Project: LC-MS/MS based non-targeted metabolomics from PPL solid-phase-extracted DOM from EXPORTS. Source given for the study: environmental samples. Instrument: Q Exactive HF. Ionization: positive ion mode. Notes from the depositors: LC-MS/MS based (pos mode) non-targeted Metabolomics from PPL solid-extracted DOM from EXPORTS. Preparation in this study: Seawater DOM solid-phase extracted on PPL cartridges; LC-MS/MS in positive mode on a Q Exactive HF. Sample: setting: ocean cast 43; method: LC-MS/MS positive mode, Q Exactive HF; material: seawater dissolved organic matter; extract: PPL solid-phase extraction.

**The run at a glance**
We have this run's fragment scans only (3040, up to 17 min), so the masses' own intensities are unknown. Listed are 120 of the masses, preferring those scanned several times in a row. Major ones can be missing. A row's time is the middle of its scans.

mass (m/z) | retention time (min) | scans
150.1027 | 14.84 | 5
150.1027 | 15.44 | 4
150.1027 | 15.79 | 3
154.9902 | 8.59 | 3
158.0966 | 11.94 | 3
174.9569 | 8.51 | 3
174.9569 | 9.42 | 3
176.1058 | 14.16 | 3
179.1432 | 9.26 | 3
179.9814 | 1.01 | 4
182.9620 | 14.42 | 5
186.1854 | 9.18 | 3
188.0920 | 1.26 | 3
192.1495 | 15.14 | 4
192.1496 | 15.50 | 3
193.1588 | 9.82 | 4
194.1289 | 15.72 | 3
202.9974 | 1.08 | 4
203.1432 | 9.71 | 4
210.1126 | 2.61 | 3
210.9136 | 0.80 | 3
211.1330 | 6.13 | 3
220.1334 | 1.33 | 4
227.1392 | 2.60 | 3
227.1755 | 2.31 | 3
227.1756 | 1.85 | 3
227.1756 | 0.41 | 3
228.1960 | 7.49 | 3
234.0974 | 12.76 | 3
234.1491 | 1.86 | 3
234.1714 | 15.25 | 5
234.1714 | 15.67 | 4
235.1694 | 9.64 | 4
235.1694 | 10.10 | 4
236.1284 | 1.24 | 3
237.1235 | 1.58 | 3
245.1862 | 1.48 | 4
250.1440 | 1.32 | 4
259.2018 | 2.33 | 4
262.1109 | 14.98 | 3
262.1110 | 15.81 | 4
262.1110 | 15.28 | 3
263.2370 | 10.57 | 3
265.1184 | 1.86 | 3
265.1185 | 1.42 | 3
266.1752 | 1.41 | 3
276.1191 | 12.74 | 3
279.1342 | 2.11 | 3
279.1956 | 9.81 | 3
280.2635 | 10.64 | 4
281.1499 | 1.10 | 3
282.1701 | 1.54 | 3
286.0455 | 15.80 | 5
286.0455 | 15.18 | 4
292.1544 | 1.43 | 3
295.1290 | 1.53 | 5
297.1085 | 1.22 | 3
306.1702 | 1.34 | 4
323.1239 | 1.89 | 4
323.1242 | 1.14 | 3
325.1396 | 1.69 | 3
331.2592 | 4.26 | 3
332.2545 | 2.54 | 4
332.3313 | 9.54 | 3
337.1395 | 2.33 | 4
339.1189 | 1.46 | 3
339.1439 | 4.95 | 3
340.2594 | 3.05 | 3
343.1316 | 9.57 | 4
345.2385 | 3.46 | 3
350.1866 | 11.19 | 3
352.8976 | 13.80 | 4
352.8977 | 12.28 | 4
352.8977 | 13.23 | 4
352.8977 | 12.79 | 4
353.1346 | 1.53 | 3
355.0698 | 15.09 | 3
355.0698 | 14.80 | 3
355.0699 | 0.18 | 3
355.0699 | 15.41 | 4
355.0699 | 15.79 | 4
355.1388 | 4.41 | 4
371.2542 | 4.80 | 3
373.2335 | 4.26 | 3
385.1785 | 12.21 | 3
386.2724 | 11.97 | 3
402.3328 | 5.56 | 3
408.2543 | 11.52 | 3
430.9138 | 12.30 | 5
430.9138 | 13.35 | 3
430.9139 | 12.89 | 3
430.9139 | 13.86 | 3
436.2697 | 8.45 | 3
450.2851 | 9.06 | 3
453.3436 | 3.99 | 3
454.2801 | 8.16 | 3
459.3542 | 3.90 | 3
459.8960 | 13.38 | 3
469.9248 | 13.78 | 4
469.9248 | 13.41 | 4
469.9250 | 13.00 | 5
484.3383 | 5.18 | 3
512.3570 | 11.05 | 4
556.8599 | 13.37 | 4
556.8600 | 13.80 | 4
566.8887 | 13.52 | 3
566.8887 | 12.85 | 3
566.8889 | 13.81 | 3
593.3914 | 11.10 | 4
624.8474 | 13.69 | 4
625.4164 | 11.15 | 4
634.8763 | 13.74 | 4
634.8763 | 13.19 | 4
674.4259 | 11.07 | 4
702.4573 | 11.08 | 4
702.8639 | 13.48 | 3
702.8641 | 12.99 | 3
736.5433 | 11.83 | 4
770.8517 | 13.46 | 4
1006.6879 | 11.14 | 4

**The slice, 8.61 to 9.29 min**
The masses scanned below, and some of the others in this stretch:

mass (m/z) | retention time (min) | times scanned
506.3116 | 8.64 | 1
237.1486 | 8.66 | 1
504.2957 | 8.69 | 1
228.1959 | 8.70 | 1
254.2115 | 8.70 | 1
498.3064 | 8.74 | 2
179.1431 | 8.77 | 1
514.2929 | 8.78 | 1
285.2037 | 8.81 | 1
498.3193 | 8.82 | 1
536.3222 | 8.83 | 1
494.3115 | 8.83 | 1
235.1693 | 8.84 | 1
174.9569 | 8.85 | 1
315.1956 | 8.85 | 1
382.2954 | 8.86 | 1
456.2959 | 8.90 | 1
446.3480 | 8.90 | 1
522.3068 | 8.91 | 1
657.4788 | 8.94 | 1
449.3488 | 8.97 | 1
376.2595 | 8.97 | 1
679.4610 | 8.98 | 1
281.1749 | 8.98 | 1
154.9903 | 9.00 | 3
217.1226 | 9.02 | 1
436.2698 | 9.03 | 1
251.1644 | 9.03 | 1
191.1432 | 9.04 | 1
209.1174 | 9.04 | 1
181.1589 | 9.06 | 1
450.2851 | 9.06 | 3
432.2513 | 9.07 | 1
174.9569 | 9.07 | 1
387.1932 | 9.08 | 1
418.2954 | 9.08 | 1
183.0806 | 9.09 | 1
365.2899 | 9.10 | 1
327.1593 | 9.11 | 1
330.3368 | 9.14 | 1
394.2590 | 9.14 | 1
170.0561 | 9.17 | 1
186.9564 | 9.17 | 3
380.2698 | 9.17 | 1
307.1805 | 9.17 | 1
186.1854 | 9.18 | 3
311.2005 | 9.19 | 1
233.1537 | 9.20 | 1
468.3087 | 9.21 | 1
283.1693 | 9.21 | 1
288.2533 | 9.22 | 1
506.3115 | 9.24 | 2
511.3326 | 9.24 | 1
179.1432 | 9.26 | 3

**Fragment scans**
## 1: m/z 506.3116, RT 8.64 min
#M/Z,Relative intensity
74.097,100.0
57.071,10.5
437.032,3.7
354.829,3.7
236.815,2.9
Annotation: Small ions: 74.097 C4H12N+. Formula candidates: C28H44NO7+, score 0.35. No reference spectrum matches.

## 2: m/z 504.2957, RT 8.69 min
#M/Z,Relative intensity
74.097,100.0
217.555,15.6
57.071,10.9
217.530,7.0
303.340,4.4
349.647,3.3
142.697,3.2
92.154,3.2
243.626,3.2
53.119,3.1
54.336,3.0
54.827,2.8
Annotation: Tentative composition C28H42NO7+. This ion alone may not settle the call. Estimated probability 0.85.

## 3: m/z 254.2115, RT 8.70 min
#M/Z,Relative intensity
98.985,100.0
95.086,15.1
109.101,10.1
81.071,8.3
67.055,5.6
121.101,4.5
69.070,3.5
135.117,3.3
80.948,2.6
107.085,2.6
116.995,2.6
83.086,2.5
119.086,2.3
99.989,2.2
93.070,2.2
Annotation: Composition C15H28NO2+; not identified further. Much of the strong signal is not assigned to this ion.

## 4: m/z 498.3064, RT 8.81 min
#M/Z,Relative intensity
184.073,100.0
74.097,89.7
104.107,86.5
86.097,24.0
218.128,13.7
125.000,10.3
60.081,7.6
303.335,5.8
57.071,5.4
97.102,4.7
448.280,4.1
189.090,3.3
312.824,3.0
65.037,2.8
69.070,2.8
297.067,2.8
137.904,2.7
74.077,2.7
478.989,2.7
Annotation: Small ions: 104.107 C5H14NO+, 86.097 C5H12N+, 74.097 C4H12N+, 60.081 C3H10N+. Often a marker: 104.107 (choline); isomers are possible. Formula: undetermined. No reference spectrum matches.

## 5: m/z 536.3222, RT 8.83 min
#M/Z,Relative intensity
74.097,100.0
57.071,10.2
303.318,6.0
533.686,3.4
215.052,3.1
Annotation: Small ions: 74.097 C4H12N+, 57.071 C4H9+. Formula: undetermined. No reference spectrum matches.

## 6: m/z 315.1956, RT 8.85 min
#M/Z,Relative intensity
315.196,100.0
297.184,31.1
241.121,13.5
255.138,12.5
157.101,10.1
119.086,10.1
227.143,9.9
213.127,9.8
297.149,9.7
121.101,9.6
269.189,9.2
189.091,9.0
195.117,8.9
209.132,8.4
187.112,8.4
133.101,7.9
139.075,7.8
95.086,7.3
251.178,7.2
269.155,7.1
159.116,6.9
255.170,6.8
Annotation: Neutral losses: C2H6O to 269.155. Composition C20H27O3+; not identified further. Estimated probability 0.97.

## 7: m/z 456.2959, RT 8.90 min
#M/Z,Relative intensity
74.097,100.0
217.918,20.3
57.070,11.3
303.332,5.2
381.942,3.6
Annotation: Tentative composition C24H42NO7+. Estimated probability 0.50.

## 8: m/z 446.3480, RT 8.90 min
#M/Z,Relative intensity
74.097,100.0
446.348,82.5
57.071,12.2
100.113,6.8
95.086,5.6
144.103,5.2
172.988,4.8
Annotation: Tentative composition C24H48NO6+. Estimated probability 0.85.

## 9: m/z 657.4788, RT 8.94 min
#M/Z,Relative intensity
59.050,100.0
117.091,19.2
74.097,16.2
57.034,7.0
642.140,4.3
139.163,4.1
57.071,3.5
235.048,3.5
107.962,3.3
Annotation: Best structure, with high confidence: PPG (11), CC(O)COC(C)COC(C)COC(C)COC(C)COC(C)COC(C)COC(C)COC(C)COC(C)COC(C)CO (C33H68O12, [M+H]+). Estimated probability 0.96. Likely class: Organooxygen compounds.
Chance of each structure for C33H68O12 [M+H]+:
PPG (11), CC(O)COC(C)COC(C)COC(C)COC(C)COC(C)COC(C)COC(C)COC(C)COC(C)COC(C)CO: 96%
none of these: 4%

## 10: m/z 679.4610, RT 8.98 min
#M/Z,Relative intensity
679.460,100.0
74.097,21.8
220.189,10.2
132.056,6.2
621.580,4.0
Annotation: Comes out with scan 9, and the two masses fit one molecule, C33H68O12, as [M+H]+ there and [M+Na]+ here. The ion is then C33H68NaO12+.

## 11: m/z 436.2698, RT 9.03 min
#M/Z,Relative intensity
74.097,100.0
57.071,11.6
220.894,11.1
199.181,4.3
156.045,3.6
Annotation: Small ions: 74.097 C4H12N+, 57.071 C4H9+. Formula candidates: C24H38NO6+, score 0.71. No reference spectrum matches.

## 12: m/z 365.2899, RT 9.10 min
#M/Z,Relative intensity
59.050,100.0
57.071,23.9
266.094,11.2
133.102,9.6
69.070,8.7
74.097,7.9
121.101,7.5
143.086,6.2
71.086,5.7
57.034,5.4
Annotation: Likely formula C19H40O6 ([M+H]+, ion C19H41O6+). Estimated probability 0.75. Likely class: Organooxygen compounds.
Chance of each structure for C19H40O6 [M+H]+:
5,8,11,14-tetramethyl-4,7,10,13,16-pentaoxaicosan-2-ol, CCCCOCC(C)OCC(C)OCC(C)OCC(C)OCC(C)O: 18%
CCCCOC(C)COC(C)COC(C)COC(C)COC(C)CO: 8%
none of these: 74%

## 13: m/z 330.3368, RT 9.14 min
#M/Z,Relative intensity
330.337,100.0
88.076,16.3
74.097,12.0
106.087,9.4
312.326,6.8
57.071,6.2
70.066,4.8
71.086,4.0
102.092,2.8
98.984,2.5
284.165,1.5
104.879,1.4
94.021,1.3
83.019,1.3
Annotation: Composition C20H44NO2+; not identified further. Estimated probability 1.00. Likely class: Fatty Acyls.

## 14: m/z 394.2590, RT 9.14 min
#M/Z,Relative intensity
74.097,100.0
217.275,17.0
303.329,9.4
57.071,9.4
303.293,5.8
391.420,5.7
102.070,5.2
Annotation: Composition C22H36NO5+; not identified further. A better scan would help confirm this. Estimated probability 0.97.

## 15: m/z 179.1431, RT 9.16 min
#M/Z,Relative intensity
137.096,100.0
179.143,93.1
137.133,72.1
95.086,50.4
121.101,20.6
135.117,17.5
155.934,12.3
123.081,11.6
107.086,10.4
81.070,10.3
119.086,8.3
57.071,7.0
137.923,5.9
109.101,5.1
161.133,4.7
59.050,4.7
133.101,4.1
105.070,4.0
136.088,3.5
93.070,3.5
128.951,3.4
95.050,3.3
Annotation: Likely formula C12H18O ([M+H]+, ion C12H19O+). Estimated probability 0.75.

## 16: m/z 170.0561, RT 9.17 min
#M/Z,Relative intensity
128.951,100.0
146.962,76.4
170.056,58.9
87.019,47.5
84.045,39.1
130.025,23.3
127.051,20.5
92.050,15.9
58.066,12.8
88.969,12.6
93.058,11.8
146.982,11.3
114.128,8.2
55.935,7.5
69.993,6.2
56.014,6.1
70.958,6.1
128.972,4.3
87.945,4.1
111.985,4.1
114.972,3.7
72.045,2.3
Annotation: Neutral losses: HNCO to 127.051. Tentative composition C6H8N3O3+.

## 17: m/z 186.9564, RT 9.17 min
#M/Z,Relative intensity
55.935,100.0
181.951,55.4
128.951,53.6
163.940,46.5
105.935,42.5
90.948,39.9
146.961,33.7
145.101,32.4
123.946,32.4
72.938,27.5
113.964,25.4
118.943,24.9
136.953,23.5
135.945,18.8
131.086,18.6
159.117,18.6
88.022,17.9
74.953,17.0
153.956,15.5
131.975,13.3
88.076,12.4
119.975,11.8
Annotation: Reads as inorganic or metal-containing ion. Estimated probability 0.80.

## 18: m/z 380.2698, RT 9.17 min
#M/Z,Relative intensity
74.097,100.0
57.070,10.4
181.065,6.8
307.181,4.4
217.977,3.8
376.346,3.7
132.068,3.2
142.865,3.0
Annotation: Level 4: C24H33N3O | [M+H]+.

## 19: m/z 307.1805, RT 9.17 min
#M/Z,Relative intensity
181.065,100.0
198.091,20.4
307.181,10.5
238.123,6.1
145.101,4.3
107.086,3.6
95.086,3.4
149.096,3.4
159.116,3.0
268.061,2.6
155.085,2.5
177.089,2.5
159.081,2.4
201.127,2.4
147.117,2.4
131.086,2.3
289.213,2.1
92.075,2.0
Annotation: Composition C20H23N2O+; not identified further. Estimated probability 0.98.

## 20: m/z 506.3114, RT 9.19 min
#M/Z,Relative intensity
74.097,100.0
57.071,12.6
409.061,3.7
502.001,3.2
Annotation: Tentative composition C28H44NO7+. Estimated probability 0.54.

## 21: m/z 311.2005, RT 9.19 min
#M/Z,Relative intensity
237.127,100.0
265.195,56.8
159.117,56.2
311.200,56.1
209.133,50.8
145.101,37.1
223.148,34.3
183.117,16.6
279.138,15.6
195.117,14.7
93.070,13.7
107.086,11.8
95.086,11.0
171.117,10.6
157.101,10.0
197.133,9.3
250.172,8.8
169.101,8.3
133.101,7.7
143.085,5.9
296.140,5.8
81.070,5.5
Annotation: Composition C21H27O2+; not identified further. Estimated probability 0.99.

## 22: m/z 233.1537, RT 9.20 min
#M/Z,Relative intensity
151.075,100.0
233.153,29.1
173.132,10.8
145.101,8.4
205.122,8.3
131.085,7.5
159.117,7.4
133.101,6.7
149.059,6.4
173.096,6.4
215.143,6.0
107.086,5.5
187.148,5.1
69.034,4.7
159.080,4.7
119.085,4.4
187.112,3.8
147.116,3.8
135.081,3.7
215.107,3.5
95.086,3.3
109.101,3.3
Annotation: Composition C15H21O2+; not identified further. Estimated probability 1.00.
Chance of each structure for C15H20O2 [M+H]+:
Helenine, C=C1C(=O)OC2CC3(C)CCCC(C)C3=CC12: 28%
none of these: 72%

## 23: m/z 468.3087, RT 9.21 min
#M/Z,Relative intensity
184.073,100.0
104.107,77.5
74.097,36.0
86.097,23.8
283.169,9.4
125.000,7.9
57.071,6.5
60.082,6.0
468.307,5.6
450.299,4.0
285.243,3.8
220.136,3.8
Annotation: Level 3: LPC 14:0 | C22H46NO7P | [M+H]+.

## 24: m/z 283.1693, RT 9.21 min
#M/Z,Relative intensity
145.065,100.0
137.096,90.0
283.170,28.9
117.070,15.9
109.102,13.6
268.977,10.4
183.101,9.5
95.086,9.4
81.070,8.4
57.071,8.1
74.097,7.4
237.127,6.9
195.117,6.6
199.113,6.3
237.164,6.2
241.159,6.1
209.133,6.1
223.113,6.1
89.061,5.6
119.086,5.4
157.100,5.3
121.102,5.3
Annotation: Likely formula C19H22O2 ([M+H]+, ion C19H23O2+). Estimated probability 0.87.

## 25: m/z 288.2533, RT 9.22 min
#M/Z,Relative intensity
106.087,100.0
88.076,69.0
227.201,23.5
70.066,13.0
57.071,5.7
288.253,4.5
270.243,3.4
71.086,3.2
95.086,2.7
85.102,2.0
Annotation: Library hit: Lauryl diethanolamide; C16H33NO3; [M+H]+; C(CCCCCCCCC)CC(=O)N(CCO)CCO. Chain isomers are possible. Belongs to Lipids and lipid-like molecules > Fatty Acyls.

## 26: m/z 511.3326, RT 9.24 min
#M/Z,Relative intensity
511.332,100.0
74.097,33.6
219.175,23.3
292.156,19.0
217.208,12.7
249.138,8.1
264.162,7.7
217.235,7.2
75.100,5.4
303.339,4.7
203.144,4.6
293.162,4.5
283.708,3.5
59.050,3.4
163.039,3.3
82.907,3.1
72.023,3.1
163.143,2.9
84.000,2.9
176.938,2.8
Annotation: Small ions: 74.097 C4H12N+, 59.050 C3H7O+. Formula: undetermined. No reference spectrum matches.

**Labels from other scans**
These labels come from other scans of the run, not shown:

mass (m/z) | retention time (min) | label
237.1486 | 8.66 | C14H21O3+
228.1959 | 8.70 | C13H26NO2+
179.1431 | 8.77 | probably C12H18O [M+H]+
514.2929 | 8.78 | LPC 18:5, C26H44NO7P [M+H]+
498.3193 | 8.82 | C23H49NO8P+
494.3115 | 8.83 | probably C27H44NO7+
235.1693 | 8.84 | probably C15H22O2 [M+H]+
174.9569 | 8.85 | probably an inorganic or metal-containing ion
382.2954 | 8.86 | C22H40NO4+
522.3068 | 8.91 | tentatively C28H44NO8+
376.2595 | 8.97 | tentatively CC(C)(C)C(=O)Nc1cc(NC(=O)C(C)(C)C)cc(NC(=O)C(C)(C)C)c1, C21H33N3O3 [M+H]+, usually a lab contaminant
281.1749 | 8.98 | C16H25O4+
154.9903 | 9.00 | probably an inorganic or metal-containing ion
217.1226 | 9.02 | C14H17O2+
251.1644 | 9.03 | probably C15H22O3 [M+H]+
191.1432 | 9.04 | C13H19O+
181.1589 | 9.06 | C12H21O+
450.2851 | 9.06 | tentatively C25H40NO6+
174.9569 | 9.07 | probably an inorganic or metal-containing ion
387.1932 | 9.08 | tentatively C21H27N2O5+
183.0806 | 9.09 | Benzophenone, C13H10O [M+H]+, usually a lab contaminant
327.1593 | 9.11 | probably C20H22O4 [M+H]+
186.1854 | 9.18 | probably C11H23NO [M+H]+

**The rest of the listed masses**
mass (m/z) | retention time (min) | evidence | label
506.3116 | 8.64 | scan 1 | not assigned
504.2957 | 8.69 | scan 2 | tentatively C28H42NO7+
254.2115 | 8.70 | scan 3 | probably C15H28NO2+ (the spectrum may be mixed)
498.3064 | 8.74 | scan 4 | not assigned
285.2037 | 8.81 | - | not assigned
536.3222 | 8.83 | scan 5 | not assigned
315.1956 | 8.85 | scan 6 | C20H27O3+
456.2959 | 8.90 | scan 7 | tentatively C24H42NO7+
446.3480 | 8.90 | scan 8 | tentatively C24H48NO6+
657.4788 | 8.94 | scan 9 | PPG (11), C33H68O12 [M+H]+, usually a lab contaminant
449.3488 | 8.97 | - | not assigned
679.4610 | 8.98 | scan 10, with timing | probably [M+Na]+ of the molecule that gives 657.4788 (PPG (11)), usually a lab contaminant
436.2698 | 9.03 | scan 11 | not assigned
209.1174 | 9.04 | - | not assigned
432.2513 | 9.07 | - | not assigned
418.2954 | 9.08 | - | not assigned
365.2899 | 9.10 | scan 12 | probably C19H40O6 [M+H]+
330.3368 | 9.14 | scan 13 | C20H44NO2+
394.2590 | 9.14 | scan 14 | probably C22H36NO5+
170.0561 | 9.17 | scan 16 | tentatively C6H8N3O3+
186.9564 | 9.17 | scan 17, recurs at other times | probably an inorganic or metal-containing ion (perhaps background, or a peak's tail)
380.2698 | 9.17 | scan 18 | probably C24H33N3O [M+H]+
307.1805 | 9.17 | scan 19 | C20H23N2O+
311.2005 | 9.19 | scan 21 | C21H27O2+
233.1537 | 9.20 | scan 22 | C15H21O2+
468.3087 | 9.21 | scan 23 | LPC 14:0, C22H46NO7P [M+H]+
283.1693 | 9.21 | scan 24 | probably C19H22O2 [M+H]+
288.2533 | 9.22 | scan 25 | putatively Lauryl diethanolamide or an isomer, C16H33NO3 [M+H]+, usually a lab contaminant
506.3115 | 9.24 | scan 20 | tentatively C28H44NO7+
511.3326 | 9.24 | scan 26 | not assigned
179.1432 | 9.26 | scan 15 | probably C12H18O [M+H]+

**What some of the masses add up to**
- At 8.94 min, 2 masses probably come from one molecule, PPG (11) (C33H68O12), usually a lab contaminant: 657.4788 [M+H]+ and 679.4610 [M+Na]+.